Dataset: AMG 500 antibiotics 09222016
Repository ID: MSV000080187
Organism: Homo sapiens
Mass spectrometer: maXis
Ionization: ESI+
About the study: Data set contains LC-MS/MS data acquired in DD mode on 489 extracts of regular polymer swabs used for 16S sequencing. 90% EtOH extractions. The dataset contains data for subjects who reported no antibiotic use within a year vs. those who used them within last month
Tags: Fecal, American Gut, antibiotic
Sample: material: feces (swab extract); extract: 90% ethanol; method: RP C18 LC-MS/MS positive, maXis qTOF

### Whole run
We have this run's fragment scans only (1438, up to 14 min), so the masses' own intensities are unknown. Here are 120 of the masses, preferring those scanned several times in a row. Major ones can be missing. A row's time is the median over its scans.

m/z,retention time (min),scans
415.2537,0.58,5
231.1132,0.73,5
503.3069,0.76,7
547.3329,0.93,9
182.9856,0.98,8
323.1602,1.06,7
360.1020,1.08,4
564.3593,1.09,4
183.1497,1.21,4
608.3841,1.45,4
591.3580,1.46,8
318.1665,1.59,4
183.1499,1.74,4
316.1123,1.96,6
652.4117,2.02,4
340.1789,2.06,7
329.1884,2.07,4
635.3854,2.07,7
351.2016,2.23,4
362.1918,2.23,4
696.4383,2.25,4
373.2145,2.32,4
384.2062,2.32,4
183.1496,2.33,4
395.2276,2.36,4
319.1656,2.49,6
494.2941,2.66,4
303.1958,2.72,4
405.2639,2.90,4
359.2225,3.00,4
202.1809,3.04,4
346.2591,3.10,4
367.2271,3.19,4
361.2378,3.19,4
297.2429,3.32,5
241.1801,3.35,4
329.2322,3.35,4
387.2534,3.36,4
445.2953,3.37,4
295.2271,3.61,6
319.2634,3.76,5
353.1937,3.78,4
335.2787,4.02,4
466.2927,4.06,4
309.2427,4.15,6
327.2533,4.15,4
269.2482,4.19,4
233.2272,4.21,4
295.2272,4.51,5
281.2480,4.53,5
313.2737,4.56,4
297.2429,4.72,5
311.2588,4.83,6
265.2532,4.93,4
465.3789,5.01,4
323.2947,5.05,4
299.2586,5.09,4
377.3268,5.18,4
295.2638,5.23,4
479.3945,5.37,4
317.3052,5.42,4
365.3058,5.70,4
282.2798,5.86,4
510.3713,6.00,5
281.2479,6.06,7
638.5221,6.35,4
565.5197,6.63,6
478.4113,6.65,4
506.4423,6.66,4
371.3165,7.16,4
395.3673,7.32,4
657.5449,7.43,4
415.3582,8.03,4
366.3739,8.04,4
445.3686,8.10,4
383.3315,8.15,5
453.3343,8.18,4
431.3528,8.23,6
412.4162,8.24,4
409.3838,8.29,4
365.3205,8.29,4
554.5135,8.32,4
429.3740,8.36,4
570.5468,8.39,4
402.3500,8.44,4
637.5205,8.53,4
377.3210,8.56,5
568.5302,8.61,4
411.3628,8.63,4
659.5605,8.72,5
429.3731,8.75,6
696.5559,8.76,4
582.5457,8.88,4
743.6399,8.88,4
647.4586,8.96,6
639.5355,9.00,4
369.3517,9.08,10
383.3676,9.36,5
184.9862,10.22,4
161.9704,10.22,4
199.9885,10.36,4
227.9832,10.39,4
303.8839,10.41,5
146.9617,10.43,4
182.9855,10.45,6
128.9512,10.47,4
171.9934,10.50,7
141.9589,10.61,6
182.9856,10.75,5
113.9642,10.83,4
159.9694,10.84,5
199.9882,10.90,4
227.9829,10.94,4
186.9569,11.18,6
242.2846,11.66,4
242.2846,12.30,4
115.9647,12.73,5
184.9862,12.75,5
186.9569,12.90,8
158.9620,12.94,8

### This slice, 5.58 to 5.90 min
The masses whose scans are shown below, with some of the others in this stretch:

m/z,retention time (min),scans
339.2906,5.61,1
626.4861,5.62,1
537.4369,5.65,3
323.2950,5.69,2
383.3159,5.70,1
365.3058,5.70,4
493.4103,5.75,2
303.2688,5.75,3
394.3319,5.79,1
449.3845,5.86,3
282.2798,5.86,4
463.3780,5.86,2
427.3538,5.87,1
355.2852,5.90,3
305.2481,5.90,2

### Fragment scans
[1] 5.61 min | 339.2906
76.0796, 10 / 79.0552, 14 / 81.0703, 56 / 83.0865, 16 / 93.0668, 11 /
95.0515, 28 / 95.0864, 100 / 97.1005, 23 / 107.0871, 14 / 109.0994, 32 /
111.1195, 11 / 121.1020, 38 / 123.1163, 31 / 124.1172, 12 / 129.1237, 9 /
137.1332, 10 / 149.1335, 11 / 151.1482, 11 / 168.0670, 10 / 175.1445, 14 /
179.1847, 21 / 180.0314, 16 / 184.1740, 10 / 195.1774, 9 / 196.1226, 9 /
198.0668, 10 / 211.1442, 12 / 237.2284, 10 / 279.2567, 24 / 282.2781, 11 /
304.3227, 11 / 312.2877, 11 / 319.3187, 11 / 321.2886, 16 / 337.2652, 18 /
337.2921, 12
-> Composition C21H39O3+; not identified further.

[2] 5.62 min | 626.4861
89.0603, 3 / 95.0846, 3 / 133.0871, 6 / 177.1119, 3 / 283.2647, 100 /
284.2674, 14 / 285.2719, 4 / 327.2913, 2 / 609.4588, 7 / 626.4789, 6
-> Tentatively CCCCCCCCCCCCCCCC(=O)OCCOCCOCCOCCOCCOCCOCCOCCO or a related isomer (C32H64O10, [M+NH4]+). Class: Fatty Acyls.
Fragment ions:
- m/z 133.0871 C6H13O3+
- m/z 283.2647 C18H35O2+
- m/z 609.4588 C32H65O10+ (NH3 lost)
- m/z 626.4789 precursor

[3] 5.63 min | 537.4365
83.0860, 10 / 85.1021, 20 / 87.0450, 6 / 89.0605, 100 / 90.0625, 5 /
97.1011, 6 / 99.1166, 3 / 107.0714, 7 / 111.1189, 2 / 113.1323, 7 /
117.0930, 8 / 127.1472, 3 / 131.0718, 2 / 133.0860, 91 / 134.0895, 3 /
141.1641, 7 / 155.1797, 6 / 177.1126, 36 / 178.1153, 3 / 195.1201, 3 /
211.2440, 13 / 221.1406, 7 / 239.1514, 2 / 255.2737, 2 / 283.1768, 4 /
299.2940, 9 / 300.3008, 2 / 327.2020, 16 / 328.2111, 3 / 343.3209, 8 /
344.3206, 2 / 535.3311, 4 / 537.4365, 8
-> C29H61O8+; most likely C29H60O8 as [M+H]+. No structure assigned. Class: Organooxygen compounds.
Ranked candidates for C29H60O8 [M+H]+:
- CCCCCCCCCCCCCCCOCCOCCOCCOCCOCCOCCOCCO, p=0.37
- CC(C)CCCC(C)CCCC(C)CCOCCOCCOCCOCCOCCOCCOCCO, p=0.03
- not listed, p=0.60
Fragment ions:
- m/z 83.0860 C6H11+
- m/z 85.1021 C6H13+
- m/z 87.0450 C4H7O2+
- m/z 97.1011 C7H13+
- m/z 107.0714 C4H11O3+
- m/z 113.1323 C8H17+
- m/z 141.1641 C10H21+
- m/z 155.1797 C11H23+
- m/z 283.1768 C12H27O7+
- m/z 299.2940 C19H39O2+
- m/z 327.2020 C14H31O8+
- m/z 343.3209 C21H43O3+
- m/z 537.4365 precursor

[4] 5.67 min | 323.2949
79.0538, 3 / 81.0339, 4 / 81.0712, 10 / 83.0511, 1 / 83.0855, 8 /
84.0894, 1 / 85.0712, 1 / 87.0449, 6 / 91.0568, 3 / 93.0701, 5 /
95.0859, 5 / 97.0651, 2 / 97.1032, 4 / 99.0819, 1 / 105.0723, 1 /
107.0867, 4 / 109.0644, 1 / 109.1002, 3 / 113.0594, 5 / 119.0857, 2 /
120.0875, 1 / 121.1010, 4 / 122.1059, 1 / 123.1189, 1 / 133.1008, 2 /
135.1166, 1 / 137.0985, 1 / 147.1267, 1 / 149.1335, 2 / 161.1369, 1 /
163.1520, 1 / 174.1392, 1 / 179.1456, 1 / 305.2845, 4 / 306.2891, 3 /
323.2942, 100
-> Composition C21H39O2+; not identified further.
Fragment ions:
- m/z 79.0538 C6H7+
- m/z 81.0339 C5H5O+
- m/z 83.0855 C6H11+
- m/z 87.0449 C4H7O2+
- m/z 93.0701 C7H9+
- m/z 95.0859 C7H11+
- m/z 97.0651 C6H9O+
- m/z 107.0867 C8H11+
- m/z 109.0644 C7H9O+
- m/z 113.0594 C6H9O2+
- m/z 119.0857 C9H11+
- m/z 121.1010 C9H13+
- m/z 133.1008 C10H13+
- m/z 135.1166 C10H15+
- m/z 149.1335 C11H17+
- m/z 305.2845 C21H37O+ (H2O lost)
- m/z 323.2942 precursor

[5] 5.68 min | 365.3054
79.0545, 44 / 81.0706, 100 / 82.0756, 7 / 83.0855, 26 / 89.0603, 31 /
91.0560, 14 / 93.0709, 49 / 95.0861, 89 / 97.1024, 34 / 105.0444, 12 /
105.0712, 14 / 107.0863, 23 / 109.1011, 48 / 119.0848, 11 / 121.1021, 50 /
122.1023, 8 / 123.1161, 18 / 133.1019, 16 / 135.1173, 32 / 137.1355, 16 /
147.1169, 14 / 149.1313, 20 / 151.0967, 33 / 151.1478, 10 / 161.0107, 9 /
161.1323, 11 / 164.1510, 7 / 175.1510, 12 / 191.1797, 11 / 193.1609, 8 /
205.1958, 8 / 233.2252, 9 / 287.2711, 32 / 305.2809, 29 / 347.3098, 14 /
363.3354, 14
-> Composition C23H41O3+; not identified further.
Fragment ions:
- m/z 79.0545 C6H7+
- m/z 81.0706 C6H9+
- m/z 83.0855 C6H11+
- m/z 93.0709 C7H9+
- m/z 95.0861 C7H11+
- m/z 107.0863 C8H11+
- m/z 109.1011 C8H13+
- m/z 119.0848 C9H11+
- m/z 121.1021 C9H13+
- m/z 123.1161 C9H15+
- m/z 133.1019 C10H13+
- m/z 135.1173 C10H15+
- m/z 147.1169 C11H15+
- m/z 151.1478 C11H19+
- m/z 161.1323 C12H17+
- m/z 191.1797 C14H23+
- m/z 205.1958 C15H25+

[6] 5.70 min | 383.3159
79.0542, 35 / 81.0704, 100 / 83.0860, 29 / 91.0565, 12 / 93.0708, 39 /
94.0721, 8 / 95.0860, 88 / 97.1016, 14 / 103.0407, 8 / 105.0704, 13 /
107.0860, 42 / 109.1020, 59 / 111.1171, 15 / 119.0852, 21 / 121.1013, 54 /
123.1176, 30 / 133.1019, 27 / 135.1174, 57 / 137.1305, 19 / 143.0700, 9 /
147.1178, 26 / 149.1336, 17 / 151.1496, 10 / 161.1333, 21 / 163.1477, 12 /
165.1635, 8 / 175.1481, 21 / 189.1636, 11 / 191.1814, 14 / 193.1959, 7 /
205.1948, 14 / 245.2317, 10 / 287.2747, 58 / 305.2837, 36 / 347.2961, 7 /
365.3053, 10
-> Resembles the [M+H]+ spectrum of Avocadene 2-acetate (C=CCCCCCCCCCCCC(O)CC(CO)OC(C)=O, m/z 329.2686); the precursor differs by +C4H6. (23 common, 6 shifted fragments) Ion C23H43O4+, neutral C23H42O4. The scaffold is a hypothesis.
Fragment ions:
- m/z 79.0542 C6H7+
- m/z 81.0704 C6H9+
- m/z 83.0860 C6H11+
- m/z 93.0708 C7H9+
- m/z 95.0860 C7H11+
- m/z 97.1016 C7H13+
- m/z 105.0704 C8H9+
- m/z 107.0860 C8H11+
- m/z 109.1020 C8H13+
- m/z 111.1171 C8H15+
- m/z 121.1013 C9H13+
- m/z 123.1176 C9H15+
- m/z 133.1019 C10H13+
- m/z 135.1174 C10H15+
- m/z 147.1178 C11H15+
- m/z 149.1336 C11H17+
- m/z 161.1333 C12H17+
- m/z 163.1477 C12H19+
- m/z 165.1635 C12H21+
- m/z 175.1481 C13H19+
- m/z 189.1636 C14H21+
- m/z 193.1959 C14H25+
- m/z 205.1948 C15H25+
- m/z 287.2747 C21H35+
- m/z 305.2837 C21H37O+ (C2H6O3 lost)

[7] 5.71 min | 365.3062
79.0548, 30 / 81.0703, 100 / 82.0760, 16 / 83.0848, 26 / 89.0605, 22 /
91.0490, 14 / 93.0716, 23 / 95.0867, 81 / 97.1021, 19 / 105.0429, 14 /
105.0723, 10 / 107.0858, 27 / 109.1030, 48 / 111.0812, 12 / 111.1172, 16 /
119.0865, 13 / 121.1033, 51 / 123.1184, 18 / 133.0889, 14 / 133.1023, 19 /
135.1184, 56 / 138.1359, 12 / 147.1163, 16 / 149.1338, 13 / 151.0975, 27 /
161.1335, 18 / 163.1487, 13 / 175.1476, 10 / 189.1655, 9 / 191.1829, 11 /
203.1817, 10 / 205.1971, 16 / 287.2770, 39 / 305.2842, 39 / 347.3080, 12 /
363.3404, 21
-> Comes out with scan 6, and the two masses fit one molecule, C23H42O4, as [M+H]+ there and [M+H-H2O]+ here. That would make the ion C23H41O3+.

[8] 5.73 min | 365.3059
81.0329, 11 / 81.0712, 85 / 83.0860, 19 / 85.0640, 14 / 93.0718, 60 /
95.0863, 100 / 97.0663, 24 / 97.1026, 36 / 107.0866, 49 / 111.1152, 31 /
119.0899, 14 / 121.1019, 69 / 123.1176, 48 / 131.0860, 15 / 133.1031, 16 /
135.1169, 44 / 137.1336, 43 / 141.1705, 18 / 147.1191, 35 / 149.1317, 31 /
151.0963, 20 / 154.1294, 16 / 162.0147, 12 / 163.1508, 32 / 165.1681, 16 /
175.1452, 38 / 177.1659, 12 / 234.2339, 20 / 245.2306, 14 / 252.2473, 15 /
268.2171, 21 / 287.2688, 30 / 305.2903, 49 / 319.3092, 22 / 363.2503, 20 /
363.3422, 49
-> Elutes with scan 6, and together they fit one molecule, C23H42O4, as [M+H]+ there and [M+H-H2O]+ here. So this ion is probably C23H41O3+.

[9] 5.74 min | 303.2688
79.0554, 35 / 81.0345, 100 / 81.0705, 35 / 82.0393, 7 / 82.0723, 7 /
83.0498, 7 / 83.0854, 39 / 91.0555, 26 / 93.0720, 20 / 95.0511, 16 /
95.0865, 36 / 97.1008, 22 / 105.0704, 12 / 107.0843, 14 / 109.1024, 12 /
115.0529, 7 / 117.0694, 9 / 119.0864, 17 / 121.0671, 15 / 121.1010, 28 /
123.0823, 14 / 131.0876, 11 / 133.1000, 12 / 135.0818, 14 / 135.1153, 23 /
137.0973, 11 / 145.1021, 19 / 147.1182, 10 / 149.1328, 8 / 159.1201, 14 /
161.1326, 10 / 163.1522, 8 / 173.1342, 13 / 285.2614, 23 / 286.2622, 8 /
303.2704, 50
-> Ion formula probably C21H35O+. This scan alone may not settle the call.
Ranked candidates for C21H34O [M+H]+:
- pregnan-21-al, CC12CCC3C(CCC4CCCCC43C)C1CCC2CC=O, p=0.08
- CCC1CCC2C3CCC4CCCC(=O)C4(C)C3CCC12C, p=0.04
- CCC1CC2C(CCC3(C)C(O)CCC23)C2(C)CCCC=C12, p=0.03
- not listed, p=0.85
Fragment ions:
- m/z 81.0345 C5H5O+
- m/z 81.0705 C6H9+
- m/z 83.0498 C5H7O+
- m/z 83.0854 C6H11+
- m/z 95.0865 C7H11+
- m/z 97.1008 C7H13+
- m/z 105.0704 C8H9+
- m/z 117.0694 C9H9+
- m/z 119.0864 C9H11+
- m/z 121.1010 C9H13+
- m/z 137.0973 C9H13O+
- m/z 145.1021 C11H13+
- m/z 149.1328 C11H17+
- m/z 161.1326 C12H17+
- m/z 303.2704 precursor

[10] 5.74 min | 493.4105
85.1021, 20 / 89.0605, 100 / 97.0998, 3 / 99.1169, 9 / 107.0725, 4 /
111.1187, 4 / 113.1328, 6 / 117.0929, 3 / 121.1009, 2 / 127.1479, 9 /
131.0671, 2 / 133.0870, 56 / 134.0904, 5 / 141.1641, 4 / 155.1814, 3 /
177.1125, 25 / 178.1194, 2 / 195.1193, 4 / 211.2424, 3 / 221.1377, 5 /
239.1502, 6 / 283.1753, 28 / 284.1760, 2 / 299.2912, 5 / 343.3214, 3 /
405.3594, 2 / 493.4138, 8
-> Tentatively CCCCCCCCCCCCCCCOCCOCCOCCOCCOCCOCCO or a related isomer (C27H56O7, [M+H]+). Class: Organooxygen compounds.
Fragment ions:
- m/z 85.1021 C6H13+
- m/z 99.1169 C7H15+
- m/z 113.1328 C8H17+
- m/z 127.1479 C9H19+
- m/z 141.1641 C10H21+
- m/z 239.1502 C10H23O6+
- m/z 283.1753 C12H27O7+
- m/z 493.4138 precursor

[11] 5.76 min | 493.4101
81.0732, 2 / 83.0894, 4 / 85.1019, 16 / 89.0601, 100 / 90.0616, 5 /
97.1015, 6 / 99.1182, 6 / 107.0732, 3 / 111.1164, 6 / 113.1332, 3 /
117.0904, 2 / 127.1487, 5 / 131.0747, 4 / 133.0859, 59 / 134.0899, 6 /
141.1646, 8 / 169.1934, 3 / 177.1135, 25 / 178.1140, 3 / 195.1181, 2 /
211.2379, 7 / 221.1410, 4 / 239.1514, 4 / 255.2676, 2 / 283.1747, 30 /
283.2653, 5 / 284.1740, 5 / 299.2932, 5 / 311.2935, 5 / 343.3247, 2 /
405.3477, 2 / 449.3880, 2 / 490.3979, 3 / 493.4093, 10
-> Tentatively CCCCCCCCCCCCCCCOCCOCCOCCOCCOCCOCCO or a related isomer (C27H56O7, [M+H]+). Class: Organooxygen compounds.
Fragment ions:
- m/z 85.1019 C6H13+
- m/z 97.1015 C7H13+
- m/z 111.1164 C8H15+
- m/z 127.1487 C9H19+
- m/z 141.1646 C10H21+
- m/z 283.1747 C12H27O7+
- m/z 493.4093 precursor

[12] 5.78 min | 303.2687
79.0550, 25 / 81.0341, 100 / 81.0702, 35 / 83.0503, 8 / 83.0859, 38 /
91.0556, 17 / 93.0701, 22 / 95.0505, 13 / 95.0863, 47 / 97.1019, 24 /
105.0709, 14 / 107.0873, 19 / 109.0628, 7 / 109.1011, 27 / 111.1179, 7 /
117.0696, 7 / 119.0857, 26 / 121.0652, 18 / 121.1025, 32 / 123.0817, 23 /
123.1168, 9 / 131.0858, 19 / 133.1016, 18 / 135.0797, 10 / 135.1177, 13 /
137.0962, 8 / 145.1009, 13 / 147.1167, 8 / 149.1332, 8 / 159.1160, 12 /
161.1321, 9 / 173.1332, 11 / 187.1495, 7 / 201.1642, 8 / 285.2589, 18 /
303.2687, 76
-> Composition C21H35O+; not identified further.
Ranked candidates for C21H34O [M+H]+:
- 2-[(8Z,11Z)-heptadeca-8,11-dienyl]furan, CCCCCC=CCC=CCCCCCCCc1ccco1, p=0.11
- not listed, p=0.89
Fragment ions:
- m/z 79.0550 C6H7+
- m/z 81.0341 C5H5O+
- m/z 81.0702 C6H9+
- m/z 83.0859 C6H11+
- m/z 93.0701 C7H9+
- m/z 95.0863 C7H11+
- m/z 97.1019 C7H13+
- m/z 105.0709 C8H9+
- m/z 109.1011 C8H13+
- m/z 111.1179 C8H15+
- m/z 117.0696 C9H9+
- m/z 119.0857 C9H11+
- m/z 121.0652 C8H9O+
- m/z 123.1168 C9H15+
- m/z 131.0858 C10H11+
- m/z 133.1016 C10H13+
- m/z 135.1177 C10H15+
- m/z 137.0962 C9H13O+
- m/z 145.1009 C11H13+
- m/z 147.1167 C11H15+
- m/z 149.1332 C11H17+
- m/z 161.1321 C12H17+
- m/z 173.1332 C13H17+
- m/z 187.1495 C14H19+
- m/z 201.1642 C15H21+
- m/z 285.2589 C21H33+ (H2O lost)
- m/z 303.2687 precursor

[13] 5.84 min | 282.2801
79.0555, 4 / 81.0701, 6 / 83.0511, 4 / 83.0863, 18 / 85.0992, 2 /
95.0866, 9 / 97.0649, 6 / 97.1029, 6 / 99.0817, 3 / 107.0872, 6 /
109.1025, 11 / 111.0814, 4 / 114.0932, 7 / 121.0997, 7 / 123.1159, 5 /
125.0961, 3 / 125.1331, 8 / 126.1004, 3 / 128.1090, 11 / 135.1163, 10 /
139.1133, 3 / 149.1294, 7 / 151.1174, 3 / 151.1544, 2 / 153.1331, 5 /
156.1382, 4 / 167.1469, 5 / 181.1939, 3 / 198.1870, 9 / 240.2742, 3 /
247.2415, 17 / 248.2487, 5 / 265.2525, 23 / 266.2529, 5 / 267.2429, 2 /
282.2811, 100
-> A weak lead: FA 18:1 amide, C18H35NO, [M+H]+.

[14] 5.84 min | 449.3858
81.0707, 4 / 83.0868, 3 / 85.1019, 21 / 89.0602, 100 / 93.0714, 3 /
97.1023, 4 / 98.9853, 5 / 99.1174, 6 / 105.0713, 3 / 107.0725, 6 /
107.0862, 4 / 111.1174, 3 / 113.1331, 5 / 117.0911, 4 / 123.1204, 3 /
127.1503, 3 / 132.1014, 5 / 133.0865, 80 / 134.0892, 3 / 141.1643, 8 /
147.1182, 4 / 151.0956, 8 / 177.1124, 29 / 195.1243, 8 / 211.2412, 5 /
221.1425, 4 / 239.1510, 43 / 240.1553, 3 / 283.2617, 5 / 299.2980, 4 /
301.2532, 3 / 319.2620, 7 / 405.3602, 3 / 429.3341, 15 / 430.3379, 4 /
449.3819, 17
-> Tentatively CCCCCCCCCCCCCCCOCCOCCOCCOCCOCCO or a related isomer (C25H52O6, [M+H]+). Class: Organooxygen compounds.
Ranked candidates for C25H52O6 [M+H]+:
- CCCCCCCCCCCCCCCOCCOCCOCCOCCOCCO, p=0.39
- not listed, p=0.61
Fragment ions:
- m/z 85.1019 C6H13+
- m/z 99.1174 C7H15+
- m/z 107.0862 C8H11+
- m/z 113.1331 C8H17+
- m/z 117.0911 C6H13O2+
- m/z 141.1643 C10H21+
- m/z 211.2412 C15H31+
- m/z 449.3819 precursor

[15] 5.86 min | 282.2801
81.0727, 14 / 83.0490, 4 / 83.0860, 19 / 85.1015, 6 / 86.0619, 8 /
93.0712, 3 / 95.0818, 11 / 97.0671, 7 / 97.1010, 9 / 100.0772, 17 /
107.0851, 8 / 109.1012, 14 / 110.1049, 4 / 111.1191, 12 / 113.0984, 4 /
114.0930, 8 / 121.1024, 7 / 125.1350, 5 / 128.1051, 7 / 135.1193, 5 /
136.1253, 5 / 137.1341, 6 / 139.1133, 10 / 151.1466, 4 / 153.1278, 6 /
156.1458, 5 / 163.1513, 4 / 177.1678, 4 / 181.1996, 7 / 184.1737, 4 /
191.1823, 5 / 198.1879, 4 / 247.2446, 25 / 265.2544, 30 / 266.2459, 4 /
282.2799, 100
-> C18H36NO+; most likely C18H35NO as [M+H]+. No structure assigned.

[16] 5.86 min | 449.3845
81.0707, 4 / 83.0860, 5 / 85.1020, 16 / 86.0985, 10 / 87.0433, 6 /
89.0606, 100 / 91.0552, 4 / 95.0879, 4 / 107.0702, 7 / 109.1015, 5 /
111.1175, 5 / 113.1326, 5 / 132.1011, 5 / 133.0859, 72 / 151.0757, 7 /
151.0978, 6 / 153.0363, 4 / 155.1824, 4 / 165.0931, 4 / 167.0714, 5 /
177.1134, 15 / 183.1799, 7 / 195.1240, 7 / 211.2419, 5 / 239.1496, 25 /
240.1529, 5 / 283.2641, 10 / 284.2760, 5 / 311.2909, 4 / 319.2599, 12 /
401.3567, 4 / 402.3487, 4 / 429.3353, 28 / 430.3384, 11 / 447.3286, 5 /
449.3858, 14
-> Tentatively CCCCCCCCCCCCCCCOCCOCCOCCOCCOCCO or a related isomer (C25H52O6, [M+H]+). Class: Organooxygen compounds.
Ranked candidates for C25H52O6 [M+H]+:
- CCCCCCCCCCCCCCCOCCOCCOCCOCCOCCO, p=0.38
- not listed, p=0.62
Fragment ions:
- m/z 81.0707 C6H9+
- m/z 83.0860 C6H11+
- m/z 85.1020 C6H13+
- m/z 87.0433 C4H7O2+
- m/z 107.0702 C4H11O3+
- m/z 109.1015 C8H13+
- m/z 111.1175 C8H15+
- m/z 113.1326 C8H17+
- m/z 151.0757 C9H11O2+
- m/z 195.1240 C8H19O5+
- m/z 211.2419 C15H31+
- m/z 239.1496 C10H23O6+
- m/z 449.3858 precursor

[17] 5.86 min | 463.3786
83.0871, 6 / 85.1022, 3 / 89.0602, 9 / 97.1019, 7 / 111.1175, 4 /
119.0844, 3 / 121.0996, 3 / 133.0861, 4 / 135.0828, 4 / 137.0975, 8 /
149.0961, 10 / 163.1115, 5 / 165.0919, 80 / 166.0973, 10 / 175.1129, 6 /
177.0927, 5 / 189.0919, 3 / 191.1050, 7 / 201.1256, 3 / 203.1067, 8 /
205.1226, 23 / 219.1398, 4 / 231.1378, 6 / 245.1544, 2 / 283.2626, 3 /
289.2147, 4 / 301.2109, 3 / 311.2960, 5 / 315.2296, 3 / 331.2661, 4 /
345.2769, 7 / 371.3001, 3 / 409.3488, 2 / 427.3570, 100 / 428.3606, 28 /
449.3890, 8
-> Tentatively Cc1c(C)c2c(c(C)c1O)CCC(C)(CCCC(C)CCCC(C)(O)CCCC(C)(C)O)O2 or a related isomer (C29H50O4, [M+H]+). Class: Prenol lipids.
Ranked candidates for C29H50O4 [M+H]+:
- Cc1c(C)c2c(c(C)c1O)CCC(C)(CCCC(C)CCCC(C)(O)CCCC(C)(C)O)O2, p=0.37
- CC1=C(C)C(=O)C(CCC(C)(O)CCCC(C)CCCC(C)CCCC(C)(C)O)=C(C)C1=O, p=0.10
- Cc1c(C)c2c(c(C)c1O)CCC(C)(CCCC(C)CC(O)CC(C)CCCC(C)(C)O)O2, p=0.09
- Cc1c(C)c2c(c(C)c1O)CC(O)C(C)(CCCC(C)CCCC(C)CCCC(C)CO)O2 (in silico), p=0.04
- not listed, p=0.40
Fragment ions:
- m/z 97.1019 C7H13+
- m/z 149.0961 C10H13O+
- m/z 163.1115 C11H15O+
- m/z 165.0919 C10H13O2+
- m/z 175.1129 C12H15O+
- m/z 203.1067 C13H15O2+
- m/z 205.1226 C13H17O2+
- m/z 231.1378 C15H19O2+
- m/z 311.2960 C20H39O2+
- m/z 427.3570 C29H47O2+ (2 H2O lost)

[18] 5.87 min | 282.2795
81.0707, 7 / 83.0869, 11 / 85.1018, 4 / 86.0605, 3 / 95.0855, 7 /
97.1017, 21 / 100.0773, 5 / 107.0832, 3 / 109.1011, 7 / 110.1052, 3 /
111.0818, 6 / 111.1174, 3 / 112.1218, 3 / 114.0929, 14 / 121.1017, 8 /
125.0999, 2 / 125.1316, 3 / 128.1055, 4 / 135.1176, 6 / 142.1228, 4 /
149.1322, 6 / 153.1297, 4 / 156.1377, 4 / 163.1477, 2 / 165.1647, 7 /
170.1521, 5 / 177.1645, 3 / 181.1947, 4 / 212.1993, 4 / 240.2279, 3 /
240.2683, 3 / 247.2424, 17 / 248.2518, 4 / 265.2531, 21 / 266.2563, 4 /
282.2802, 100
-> A weak lead: FA 18:1 amide, C18H35NO, [M+H]+.
Fragment ions:
- m/z 81.0707 C6H9+
- m/z 85.1018 C6H13+
- m/z 86.0605 C4H8NO+
- m/z 95.0855 C7H11+
- m/z 97.1017 C7H13+
- m/z 109.1011 C8H13+
- m/z 111.1174 C8H15+
- m/z 121.1017 C9H13+
- m/z 135.1176 C10H15+
- m/z 142.1228 C8H16NO+
- m/z 149.1322 C11H17+
- m/z 156.1377 C9H18NO+
- m/z 165.1647 C12H21+
- m/z 181.1947 C13H25+
- m/z 240.2683 C16H34N+ (C2H2O lost)
- m/z 247.2424 C18H31+ (H2O + NH3 lost)
- m/z 265.2531 C18H33O+ (NH3 lost)
- m/z 282.2802 precursor

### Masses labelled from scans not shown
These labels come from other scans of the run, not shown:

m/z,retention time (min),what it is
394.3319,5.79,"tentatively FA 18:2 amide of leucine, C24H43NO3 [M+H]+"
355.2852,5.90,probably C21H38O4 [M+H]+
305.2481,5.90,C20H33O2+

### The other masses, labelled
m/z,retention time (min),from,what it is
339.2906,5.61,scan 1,probably C21H39O3+
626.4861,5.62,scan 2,"tentatively CCCCCCCCCCCCCCCC(=O)OCCOCCOCCOCCOCCOCCOCCOCCO or an isomer, C32H64O10 [M+NH4]+, usually a lab contaminant"
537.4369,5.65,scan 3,probably C29H60O8 [M+H]+
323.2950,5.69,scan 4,C21H39O2+
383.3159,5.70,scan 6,probably C23H42O4 [M+H]+
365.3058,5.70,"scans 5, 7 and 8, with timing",probably [M+H-H2O]+ of the molecule that gives 383.3159 (C23H42O4)
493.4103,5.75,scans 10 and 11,"tentatively CCCCCCCCCCCCCCCOCCOCCOCCOCCOCCOCCO or an isomer, C27H56O7 [M+H]+, usually a lab contaminant"
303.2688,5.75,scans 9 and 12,tentatively C21H35O+
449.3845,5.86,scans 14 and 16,"tentatively CCCCCCCCCCCCCCCOCCOCCOCCOCCOCCO or an isomer, C25H52O6 [M+H]+, usually a lab contaminant"
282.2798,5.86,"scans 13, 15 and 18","tentatively FA 18:1 amide, C18H35NO [M+H]+, usually a lab contaminant"
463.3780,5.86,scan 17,"tentatively Cc1c(C)c2c(c(C)c1O)CCC(C)(CCCC(C)CCCC(C)(O)CCCC(C)(C)O)O2 or an isomer, C29H50O4 [M+H]+"
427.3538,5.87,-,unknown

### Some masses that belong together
- At 5.70 min, 2 masses probably come from one molecule, C23H42O4: 383.3159 [M+H]+ and 365.3058 [M+H-H2O]+.